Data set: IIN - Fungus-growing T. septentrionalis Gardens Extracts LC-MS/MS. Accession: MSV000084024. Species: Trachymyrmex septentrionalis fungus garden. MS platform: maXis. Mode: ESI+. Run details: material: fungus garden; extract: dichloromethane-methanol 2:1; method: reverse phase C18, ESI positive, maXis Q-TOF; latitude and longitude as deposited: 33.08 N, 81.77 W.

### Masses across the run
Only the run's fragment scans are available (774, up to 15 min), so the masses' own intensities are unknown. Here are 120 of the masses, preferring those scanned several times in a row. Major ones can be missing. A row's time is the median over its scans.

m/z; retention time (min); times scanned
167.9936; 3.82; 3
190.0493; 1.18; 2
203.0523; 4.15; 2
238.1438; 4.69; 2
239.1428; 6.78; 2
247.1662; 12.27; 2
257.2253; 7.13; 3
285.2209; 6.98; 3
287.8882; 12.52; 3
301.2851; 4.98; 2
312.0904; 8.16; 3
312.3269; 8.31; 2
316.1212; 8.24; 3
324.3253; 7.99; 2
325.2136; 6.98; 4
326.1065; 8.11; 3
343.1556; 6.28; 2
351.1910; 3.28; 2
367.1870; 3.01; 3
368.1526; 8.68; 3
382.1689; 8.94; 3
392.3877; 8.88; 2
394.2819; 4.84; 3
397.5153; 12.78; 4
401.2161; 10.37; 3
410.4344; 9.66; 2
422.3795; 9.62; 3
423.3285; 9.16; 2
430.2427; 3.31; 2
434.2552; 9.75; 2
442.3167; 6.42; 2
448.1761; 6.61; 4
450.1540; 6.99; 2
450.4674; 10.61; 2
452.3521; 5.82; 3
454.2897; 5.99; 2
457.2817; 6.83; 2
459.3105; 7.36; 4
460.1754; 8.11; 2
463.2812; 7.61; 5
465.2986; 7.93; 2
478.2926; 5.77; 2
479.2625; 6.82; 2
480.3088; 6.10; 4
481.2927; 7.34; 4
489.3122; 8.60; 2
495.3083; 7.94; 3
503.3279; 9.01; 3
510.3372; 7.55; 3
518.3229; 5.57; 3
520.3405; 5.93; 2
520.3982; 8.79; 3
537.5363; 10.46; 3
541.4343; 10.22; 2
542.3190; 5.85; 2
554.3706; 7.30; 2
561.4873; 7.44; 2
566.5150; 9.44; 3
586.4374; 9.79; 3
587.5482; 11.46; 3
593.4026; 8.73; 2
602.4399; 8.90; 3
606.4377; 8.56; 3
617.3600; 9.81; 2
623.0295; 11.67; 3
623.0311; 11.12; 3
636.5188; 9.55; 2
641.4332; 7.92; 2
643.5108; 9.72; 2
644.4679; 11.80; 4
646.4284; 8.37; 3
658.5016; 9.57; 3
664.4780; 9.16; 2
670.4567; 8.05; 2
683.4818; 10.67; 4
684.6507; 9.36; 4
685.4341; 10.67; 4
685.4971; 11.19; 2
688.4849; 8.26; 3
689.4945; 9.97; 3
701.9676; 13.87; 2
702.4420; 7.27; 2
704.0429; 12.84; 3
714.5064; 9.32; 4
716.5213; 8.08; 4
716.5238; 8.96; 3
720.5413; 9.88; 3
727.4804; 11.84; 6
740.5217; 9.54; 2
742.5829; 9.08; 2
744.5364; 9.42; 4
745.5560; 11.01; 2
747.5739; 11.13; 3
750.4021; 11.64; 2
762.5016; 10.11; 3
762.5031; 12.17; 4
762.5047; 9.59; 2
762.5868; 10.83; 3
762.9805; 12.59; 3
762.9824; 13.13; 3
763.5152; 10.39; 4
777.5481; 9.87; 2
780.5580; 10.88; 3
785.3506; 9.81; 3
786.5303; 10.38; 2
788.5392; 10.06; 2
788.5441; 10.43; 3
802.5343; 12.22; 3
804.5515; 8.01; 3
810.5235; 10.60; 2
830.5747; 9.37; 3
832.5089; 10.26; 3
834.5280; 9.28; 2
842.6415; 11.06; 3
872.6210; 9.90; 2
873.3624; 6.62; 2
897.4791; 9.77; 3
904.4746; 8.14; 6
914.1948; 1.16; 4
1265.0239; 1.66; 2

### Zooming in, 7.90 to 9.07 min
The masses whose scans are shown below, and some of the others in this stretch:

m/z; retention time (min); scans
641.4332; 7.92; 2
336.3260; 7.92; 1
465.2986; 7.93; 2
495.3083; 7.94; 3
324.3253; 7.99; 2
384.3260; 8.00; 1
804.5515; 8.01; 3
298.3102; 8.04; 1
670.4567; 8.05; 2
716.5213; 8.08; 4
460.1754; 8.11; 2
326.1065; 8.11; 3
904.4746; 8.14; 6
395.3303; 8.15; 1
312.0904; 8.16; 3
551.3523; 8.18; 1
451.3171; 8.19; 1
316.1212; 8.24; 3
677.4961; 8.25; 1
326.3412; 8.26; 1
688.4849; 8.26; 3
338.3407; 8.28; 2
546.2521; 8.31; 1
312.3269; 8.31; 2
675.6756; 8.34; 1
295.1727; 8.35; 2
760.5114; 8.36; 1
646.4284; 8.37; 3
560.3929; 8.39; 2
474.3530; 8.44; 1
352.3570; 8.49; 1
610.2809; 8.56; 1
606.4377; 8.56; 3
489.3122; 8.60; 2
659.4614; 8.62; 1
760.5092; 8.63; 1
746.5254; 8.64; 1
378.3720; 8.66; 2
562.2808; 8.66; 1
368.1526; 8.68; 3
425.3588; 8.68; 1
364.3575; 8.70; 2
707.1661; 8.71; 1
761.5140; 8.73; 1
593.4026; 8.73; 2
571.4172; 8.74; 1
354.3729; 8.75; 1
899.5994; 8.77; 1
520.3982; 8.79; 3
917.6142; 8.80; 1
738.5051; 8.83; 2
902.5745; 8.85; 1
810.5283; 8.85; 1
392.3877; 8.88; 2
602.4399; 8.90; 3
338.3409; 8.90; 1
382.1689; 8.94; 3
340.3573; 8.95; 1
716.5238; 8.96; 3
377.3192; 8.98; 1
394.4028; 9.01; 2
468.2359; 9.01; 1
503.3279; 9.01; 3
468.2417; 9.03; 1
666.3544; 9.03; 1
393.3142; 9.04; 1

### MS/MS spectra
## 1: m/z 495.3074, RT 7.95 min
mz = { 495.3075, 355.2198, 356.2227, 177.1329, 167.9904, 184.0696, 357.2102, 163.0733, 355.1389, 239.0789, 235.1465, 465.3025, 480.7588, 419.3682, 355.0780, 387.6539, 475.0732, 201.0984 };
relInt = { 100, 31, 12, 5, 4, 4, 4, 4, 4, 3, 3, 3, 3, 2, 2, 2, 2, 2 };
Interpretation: Best ion formula, uncertain: C29H44NaO5+. This scan alone may not settle the call.

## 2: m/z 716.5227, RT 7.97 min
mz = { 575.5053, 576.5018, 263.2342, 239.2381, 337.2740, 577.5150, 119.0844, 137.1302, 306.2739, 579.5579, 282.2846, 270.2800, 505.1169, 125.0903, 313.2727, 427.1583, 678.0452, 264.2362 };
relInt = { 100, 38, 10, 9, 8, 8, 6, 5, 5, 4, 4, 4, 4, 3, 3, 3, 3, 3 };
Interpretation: Level 3: PE 34:2 | C39H74NO8P | [M+H]+.
Peak formulas, by exact mass:
119.0844 C9H11+
239.2381 C16H31O+
337.2740 C21H37O3+
575.5053 C37H67O4+

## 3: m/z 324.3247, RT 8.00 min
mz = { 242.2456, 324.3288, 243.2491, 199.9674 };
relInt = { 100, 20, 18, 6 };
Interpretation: Composition C21H42NO+; not identified further. This scan alone may not settle the call.
Chance of each structure for C21H41NO [M+H]+:
N-cyclohexyl-2-propan-2-yldodecanamide, CCCCCCCCCCC(C(=O)NC1CCCCC1)C(C)C: 0.07
something else: 0.93
Peak formulas, by exact mass:
242.2456 C15H32NO+ (loss of C6H10)
324.3288 C21H42NO+ (precursor)

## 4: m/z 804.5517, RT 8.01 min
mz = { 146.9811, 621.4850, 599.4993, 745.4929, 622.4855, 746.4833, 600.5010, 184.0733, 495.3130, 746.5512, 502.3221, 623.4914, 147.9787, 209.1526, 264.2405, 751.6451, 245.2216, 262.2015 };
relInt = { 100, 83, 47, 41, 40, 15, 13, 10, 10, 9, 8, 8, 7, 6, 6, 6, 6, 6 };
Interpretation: Best ion formula, uncertain: C46H79NO8P+.
Peak formulas, by exact mass:
147.9787 C3H3NO4P+
184.0733 C5H15NO4P+
209.1526 C13H21O2+
262.2015 C13H28NO4+
495.3130 C31H43O5+

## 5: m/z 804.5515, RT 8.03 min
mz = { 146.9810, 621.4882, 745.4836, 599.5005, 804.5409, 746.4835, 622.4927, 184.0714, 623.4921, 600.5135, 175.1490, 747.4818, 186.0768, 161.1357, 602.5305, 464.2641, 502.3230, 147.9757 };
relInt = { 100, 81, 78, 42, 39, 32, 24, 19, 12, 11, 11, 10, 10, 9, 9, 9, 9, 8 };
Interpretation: Best ion formula, uncertain: C44H80NNaO8P+.
Peak formulas, by exact mass:
146.9810 C2H5NaO4P+
147.9757 CH4NNaO4P+
175.1490 C13H19+
186.0768 C8H12NO4+
502.3230 C24H50NNaO6P+
745.4836 C41H71NaO8P+ (loss of C3H9N)

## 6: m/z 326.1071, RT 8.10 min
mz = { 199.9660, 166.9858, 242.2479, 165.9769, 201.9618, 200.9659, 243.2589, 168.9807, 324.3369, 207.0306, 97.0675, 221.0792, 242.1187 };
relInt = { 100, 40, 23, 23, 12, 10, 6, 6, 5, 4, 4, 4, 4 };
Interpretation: Best ion formula, uncertain: C16H24NS3+.
Peak formulas, by exact mass:
165.9769 C7H4NS2+
199.9660 C7H6NS3+

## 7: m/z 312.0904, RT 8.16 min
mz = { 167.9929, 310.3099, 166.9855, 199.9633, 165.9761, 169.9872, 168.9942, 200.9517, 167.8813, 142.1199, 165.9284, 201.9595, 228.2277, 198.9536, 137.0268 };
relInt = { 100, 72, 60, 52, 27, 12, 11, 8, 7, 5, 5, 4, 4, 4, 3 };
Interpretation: Composition C15H22NS3+; not identified further. This scan alone may not settle the call.

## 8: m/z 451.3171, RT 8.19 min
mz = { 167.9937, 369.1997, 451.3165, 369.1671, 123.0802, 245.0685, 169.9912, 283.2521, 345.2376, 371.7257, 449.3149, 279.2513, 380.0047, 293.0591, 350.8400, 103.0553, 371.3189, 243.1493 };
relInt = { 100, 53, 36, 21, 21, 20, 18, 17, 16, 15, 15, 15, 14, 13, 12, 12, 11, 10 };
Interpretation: Composition C28H44NaO3+; not identified further. Another ion of the same compound would help confirm this. Much of the strong signal is not assigned to this ion.

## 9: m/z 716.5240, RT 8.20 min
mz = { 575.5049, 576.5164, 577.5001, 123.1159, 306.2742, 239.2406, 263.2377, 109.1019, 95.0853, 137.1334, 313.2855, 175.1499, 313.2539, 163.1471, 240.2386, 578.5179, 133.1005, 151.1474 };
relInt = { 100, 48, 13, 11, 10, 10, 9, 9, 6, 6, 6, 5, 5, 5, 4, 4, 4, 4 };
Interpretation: Fragments are those of a phosphatidylethanolamine. Mass fits PE 34:2, C39H74NO8P, as [M+H]+.
Peak formulas, by exact mass:
95.0853 C7H11+
109.1019 C8H13+
123.1159 C9H15+
137.1334 C10H17+
163.1471 C12H19+
263.2377 C18H31O+
313.2539 C22H33O+
575.5049 C37H67O4+

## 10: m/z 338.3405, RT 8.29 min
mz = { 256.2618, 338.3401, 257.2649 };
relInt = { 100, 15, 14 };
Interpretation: Composition C22H44NO+; not identified further.
Chance of each structure for C22H43NO [M+H]+:
N-cyclohexylhexadecanamide, CCCCCCCCCCCCCCCC(=O)NC1CCCCC1: 0.37
something else: 0.63
Peak formulas, by exact mass:
256.2618 C16H34NO+ (loss of C6H10)
338.3401 C22H44NO+ (precursor)

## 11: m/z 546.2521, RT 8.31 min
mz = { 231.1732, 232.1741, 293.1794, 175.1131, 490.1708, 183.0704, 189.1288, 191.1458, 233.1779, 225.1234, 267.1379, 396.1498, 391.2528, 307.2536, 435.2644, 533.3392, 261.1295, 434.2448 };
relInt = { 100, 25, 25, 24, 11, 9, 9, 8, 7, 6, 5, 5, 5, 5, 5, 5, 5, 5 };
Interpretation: No confident formula. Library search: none.

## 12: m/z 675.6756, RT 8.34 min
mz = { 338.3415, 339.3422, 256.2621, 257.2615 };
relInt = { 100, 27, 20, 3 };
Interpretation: Composition C44H87N2O2+; not identified further.
Peak formulas, by exact mass:
256.2621 C16H34NO+
338.3415 C22H44NO+

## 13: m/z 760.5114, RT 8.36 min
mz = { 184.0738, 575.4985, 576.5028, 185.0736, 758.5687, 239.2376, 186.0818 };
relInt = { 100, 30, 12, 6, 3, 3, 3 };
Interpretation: Ion C40H75NO10P+, likely [M+H]+ of C40H74NO10P; structure open.
Peak formulas, by exact mass:
184.0738 C5H15NO4P+

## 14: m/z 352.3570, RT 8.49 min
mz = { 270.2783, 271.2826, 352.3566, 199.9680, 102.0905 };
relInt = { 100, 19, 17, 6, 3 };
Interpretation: Ion C23H46NO+, likely [M+H]+ of C23H45NO; structure open.
Chance of each structure for C23H45NO [M+H]+:
N-cyclohexylheptadecanamide, CCCCCCCCCCCCCCCCC(=O)NC1CCCCC1: 0.25
CCCCCCCCCCCCCCCC(=O)N(C)C1CCCCC1 (in silico): 0.04
something else: 0.71
Peak formulas, by exact mass:
270.2783 C17H36NO+ (loss of C6H10)
352.3566 C23H46NO+ (precursor)

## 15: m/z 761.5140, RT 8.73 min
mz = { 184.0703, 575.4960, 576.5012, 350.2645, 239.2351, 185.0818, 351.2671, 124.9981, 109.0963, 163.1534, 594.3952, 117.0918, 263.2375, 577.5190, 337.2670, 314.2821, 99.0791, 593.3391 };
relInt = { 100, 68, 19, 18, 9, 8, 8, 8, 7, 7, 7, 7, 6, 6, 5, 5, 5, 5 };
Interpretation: Best ion formula, uncertain: C40H75NO10P+. The selected precursor is its M+1 isotope peak.

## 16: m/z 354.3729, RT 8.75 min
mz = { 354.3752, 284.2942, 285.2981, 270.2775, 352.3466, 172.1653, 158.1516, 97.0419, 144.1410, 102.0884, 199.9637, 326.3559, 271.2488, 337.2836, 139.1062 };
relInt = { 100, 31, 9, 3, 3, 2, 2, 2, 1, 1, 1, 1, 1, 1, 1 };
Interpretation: Ion C23H48NO+, likely [M+H]+ of C23H47NO; structure open. This scan alone may not settle the call.
Chance of each structure for C23H47NO [M+H]+:
amylamine-C18:0, CCCCCCCCCCCCCCCCCC(=O)NCCCCC: 0.20
N-(3-methylbutyl)octadecanamide, CCCCCCCCCCCCCCCCCC(=O)NCCC(C)C: 0.12
CCCCCCCCCCCCCCCCCC(=O)NCC(C)CC (in silico): 0.08
something else: 0.60
Peak formulas, by exact mass:
270.2775 C17H36NO+ (loss of C6H12)
284.2942 C18H38NO+ (loss of C5H10)
354.3752 C23H48NO+ (precursor)

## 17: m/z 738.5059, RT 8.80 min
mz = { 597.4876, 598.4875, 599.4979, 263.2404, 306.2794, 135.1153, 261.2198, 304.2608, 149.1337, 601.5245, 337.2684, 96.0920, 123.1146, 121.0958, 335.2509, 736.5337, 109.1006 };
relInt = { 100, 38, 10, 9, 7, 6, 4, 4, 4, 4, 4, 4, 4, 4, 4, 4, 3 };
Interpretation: PE 36:5, C41H72NO8P, [M+H]+; phosphatidylethanolamine by its class-specific fragments.
Peak formulas, by exact mass:
149.1337 C11H17+
261.2198 C18H29O+
306.2794 C20H36NO+
597.4876 C39H65O4+

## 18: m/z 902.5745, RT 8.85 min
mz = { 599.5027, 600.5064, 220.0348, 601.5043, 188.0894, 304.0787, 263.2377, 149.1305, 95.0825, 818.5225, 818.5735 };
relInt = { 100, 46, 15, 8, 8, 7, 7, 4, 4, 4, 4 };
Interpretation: Ion C47H85NO13P+, likely [M+H]+ of C47H84NO13P; structure open. Likely class: Glycerophospholipids.
Chance of each structure for C47H84NO13P [M+H]+:
CCCCCC=CCC=CCCCCCCCC(=O)OCC(COP(=O)(O)OCCNCC1(O)OCC(O)C(O)C1O)OC(=O)CCCCCCCC=CCC=CCCCCC (in silico): 0.22
something else: 0.78
Peak formulas, by exact mass:
263.2377 C18H31O+
304.0787 C8H19NO9P+
599.5027 C39H67O4+

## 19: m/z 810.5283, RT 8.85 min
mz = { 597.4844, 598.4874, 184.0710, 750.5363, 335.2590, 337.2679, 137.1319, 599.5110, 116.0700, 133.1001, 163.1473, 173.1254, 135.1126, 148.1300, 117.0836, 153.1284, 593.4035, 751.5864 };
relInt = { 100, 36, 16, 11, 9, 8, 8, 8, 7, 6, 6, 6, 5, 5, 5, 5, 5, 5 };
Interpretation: A weak lead: PS 38:5, C44H76NO10P, [M+H]+.
Peak formulas, by exact mass:
116.0700 C5H10NO2+
133.1001 C10H13+
137.1319 C10H17+
153.1284 C10H17O+
163.1473 C12H19+
335.2590 C21H35O3+

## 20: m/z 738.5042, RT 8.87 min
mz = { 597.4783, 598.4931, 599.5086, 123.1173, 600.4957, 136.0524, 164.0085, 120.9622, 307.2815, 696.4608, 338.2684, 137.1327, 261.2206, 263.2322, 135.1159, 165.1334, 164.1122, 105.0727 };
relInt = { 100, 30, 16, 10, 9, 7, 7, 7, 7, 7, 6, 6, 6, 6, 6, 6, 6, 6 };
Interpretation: Ion C41H73NO8P+, likely [M+H]+ of C41H72NO8P; structure open.
Peak formulas, by exact mass:
123.1173 C9H15+
135.1159 C10H15+
137.1327 C10H17+
261.2206 C18H29O+
338.2684 C20H36NO3+
598.4931 C35H69NO4P+
696.4608 C38H67NO8P+ (loss of C3H6)

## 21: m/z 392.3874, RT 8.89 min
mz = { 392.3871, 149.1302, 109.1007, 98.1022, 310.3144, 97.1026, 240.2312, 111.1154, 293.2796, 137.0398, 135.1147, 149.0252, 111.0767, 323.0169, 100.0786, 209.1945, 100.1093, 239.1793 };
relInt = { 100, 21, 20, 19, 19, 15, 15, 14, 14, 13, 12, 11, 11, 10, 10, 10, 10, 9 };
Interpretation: Best ion formula, uncertain: C26H50NO+. This scan alone may not settle the call.

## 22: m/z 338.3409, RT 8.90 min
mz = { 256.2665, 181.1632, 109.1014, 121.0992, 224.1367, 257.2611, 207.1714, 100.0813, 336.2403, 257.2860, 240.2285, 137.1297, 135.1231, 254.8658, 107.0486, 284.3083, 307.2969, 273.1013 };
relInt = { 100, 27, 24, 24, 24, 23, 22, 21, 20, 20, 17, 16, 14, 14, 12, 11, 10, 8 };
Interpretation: Precursor loses 3 H2O to 284.3083. By mass alone: 109.1014 C8H13+. No confident formula. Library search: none.

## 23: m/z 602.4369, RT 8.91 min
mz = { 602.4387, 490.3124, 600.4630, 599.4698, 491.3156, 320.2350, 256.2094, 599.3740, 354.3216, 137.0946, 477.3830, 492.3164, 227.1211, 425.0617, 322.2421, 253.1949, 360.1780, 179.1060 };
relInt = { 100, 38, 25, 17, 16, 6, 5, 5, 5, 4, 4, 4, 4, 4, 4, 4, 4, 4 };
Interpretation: Best ion formula, uncertain: C34H61NNaO6+. This scan alone may not settle the call.

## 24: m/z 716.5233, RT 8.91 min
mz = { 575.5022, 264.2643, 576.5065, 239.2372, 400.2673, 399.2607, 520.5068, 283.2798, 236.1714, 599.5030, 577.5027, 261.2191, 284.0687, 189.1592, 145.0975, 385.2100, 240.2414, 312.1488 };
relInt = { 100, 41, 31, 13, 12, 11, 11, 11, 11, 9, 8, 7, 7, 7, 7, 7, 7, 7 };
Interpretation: Level 3: PE 34:2 | C39H74NO8P | [M+H]+.
Peak formulas, by exact mass:
239.2372 C16H31O+
261.2191 C18H29O+
520.5068 C34H66NO2+
575.5022 C37H67O4+

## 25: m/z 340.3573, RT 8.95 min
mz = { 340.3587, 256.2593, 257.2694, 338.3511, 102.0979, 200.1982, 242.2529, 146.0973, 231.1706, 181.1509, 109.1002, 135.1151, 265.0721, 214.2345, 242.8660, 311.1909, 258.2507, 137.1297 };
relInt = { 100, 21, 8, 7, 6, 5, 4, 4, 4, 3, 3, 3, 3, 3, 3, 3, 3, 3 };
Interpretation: Composition C22H46NO+; not identified further. This scan alone may not settle the call.

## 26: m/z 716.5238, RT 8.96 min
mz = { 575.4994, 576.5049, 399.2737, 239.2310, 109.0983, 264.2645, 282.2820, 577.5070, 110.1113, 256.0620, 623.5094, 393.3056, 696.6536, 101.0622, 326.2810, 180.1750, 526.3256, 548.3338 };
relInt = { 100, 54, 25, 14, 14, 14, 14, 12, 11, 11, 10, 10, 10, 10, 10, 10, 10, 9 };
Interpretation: PE 34:2, C39H74NO8P, [M+H]+; phosphatidylethanolamine by its class-specific fragments.
Peak formulas, by exact mass:
180.1750 C12H22N+
548.3338 C27H51NO8P+
575.4994 C37H67O4+

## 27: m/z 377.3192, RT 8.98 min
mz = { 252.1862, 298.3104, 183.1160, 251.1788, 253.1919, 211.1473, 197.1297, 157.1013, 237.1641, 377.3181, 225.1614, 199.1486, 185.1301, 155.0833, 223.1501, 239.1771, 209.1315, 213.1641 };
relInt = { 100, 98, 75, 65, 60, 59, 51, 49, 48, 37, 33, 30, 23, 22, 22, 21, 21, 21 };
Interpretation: Best ion formula, uncertain: C28H41+. This scan alone may not settle the call.
Peak formulas, by exact mass:
157.1013 C12H13+
183.1160 C14H15+
199.1486 C15H19+
209.1315 C16H17+
211.1473 C16H19+
213.1641 C16H21+
237.1641 C18H21+
251.1788 C19H23+
377.3181 C28H41+ (precursor)

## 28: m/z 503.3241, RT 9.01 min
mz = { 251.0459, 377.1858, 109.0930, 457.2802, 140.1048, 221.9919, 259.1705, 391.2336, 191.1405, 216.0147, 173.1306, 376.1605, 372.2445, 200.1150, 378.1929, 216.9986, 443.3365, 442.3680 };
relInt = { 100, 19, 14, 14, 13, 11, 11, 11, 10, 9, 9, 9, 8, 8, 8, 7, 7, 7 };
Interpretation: Best ion formula, uncertain: C30H48O4P+. This scan alone may not settle the call.
Peak formulas, by exact mass:
251.0459 C12H12O4P+
377.1858 C21H30O4P+

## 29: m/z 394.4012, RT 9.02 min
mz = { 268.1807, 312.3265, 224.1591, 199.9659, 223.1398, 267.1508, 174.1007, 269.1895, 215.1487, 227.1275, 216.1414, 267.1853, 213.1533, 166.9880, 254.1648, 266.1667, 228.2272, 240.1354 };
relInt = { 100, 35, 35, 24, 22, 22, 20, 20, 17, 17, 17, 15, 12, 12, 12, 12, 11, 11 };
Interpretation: Best ion formula, uncertain: C26H52NO+. This scan alone may not settle the call. Much of the strong signal is not assigned to this ion.

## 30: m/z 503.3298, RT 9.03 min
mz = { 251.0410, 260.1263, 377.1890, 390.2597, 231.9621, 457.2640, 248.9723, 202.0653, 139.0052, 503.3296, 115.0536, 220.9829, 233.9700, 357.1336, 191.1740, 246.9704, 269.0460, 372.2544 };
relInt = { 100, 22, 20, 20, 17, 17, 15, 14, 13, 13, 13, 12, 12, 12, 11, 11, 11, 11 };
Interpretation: Best ion formula, uncertain: C30H48O4P+. This scan alone may not settle the call. Much of the strong signal is not assigned to this ion.

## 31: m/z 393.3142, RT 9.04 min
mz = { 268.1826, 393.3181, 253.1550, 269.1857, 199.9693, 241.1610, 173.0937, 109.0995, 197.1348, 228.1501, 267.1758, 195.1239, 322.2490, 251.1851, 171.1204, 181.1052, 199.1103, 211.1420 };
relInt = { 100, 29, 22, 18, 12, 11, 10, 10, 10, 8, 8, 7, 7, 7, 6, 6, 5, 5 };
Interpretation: Best ion formula, uncertain: C28H41O+. The call may need more than this one scan.
Chance of each structure for C28H40O [M+H]+:
Ergosta-4,6,8(14),22-tetraen-3-one, CC(C)C(C)C=CC(C)C1CCC2=C3C=CC4=CC(=O)CCC4(C)C3CCC21C: 0.26
something else: 0.74
Peak formulas, by exact mass:
199.1103 C14H15O+
267.1758 C19H23O+
393.3181 C28H41O+ (precursor)

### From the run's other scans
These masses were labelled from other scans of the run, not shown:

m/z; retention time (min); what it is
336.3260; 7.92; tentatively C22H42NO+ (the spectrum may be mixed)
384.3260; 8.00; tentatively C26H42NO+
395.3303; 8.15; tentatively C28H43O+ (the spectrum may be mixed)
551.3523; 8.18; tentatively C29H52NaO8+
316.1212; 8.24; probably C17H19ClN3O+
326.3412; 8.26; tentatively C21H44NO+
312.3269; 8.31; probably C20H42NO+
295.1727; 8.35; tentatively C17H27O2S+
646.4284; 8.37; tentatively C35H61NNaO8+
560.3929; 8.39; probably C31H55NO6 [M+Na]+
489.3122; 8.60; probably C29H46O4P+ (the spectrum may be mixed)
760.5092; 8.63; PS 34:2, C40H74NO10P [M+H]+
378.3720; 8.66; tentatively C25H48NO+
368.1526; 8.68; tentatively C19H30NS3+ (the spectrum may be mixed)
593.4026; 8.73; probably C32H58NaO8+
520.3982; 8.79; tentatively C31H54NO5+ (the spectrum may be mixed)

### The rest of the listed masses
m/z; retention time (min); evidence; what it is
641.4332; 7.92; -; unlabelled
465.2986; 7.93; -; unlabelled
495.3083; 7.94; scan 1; tentatively C29H44NaO5+
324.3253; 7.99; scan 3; probably C21H42NO+
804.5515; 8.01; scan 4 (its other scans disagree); tentatively C46H79NO8P+
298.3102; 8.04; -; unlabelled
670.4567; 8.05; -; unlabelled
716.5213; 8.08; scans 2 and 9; PE 34:2, C39H74NO8P [M+H]+
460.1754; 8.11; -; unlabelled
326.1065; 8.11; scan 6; tentatively C16H24NS3+
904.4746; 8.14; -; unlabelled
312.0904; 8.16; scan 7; probably C15H22NS3+
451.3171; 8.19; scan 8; probably C28H44NaO3+ (the spectrum may be mixed)
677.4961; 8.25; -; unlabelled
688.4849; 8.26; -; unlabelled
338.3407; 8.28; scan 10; C22H44NO+
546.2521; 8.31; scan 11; unlabelled
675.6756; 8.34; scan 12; C44H87N2O2+
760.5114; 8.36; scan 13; probably C40H74NO10P [M+H]+
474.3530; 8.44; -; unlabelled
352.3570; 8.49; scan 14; probably C23H45NO [M+H]+
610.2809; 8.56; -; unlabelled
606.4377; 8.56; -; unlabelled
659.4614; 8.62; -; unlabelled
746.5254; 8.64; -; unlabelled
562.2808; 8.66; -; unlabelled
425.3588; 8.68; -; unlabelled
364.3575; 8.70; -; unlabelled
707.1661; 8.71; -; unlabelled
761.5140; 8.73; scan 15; perhaps an isotope peak of C40H75NO10P+
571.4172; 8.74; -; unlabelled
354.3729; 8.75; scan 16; probably C23H47NO [M+H]+
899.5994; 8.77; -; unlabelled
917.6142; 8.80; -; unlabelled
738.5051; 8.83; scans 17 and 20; PE 36:5, C41H72NO8P [M+H]+
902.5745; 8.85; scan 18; probably C47H84NO13P [M+H]+
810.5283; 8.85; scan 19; tentatively PS 38:5, C44H76NO10P [M+H]+
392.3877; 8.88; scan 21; tentatively C26H50NO+
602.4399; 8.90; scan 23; tentatively C34H61NNaO6+
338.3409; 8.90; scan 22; unlabelled
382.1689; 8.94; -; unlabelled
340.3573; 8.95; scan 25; probably C22H46NO+
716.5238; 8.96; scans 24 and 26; PE 34:2, C39H74NO8P [M+H]+
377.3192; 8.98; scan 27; tentatively C28H41+
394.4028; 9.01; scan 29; tentatively C26H52NO+ (the spectrum may be mixed)
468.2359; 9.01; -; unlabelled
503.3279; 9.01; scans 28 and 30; tentatively C30H48O4P+
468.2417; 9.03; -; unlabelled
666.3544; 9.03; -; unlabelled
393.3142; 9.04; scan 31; tentatively C28H41O+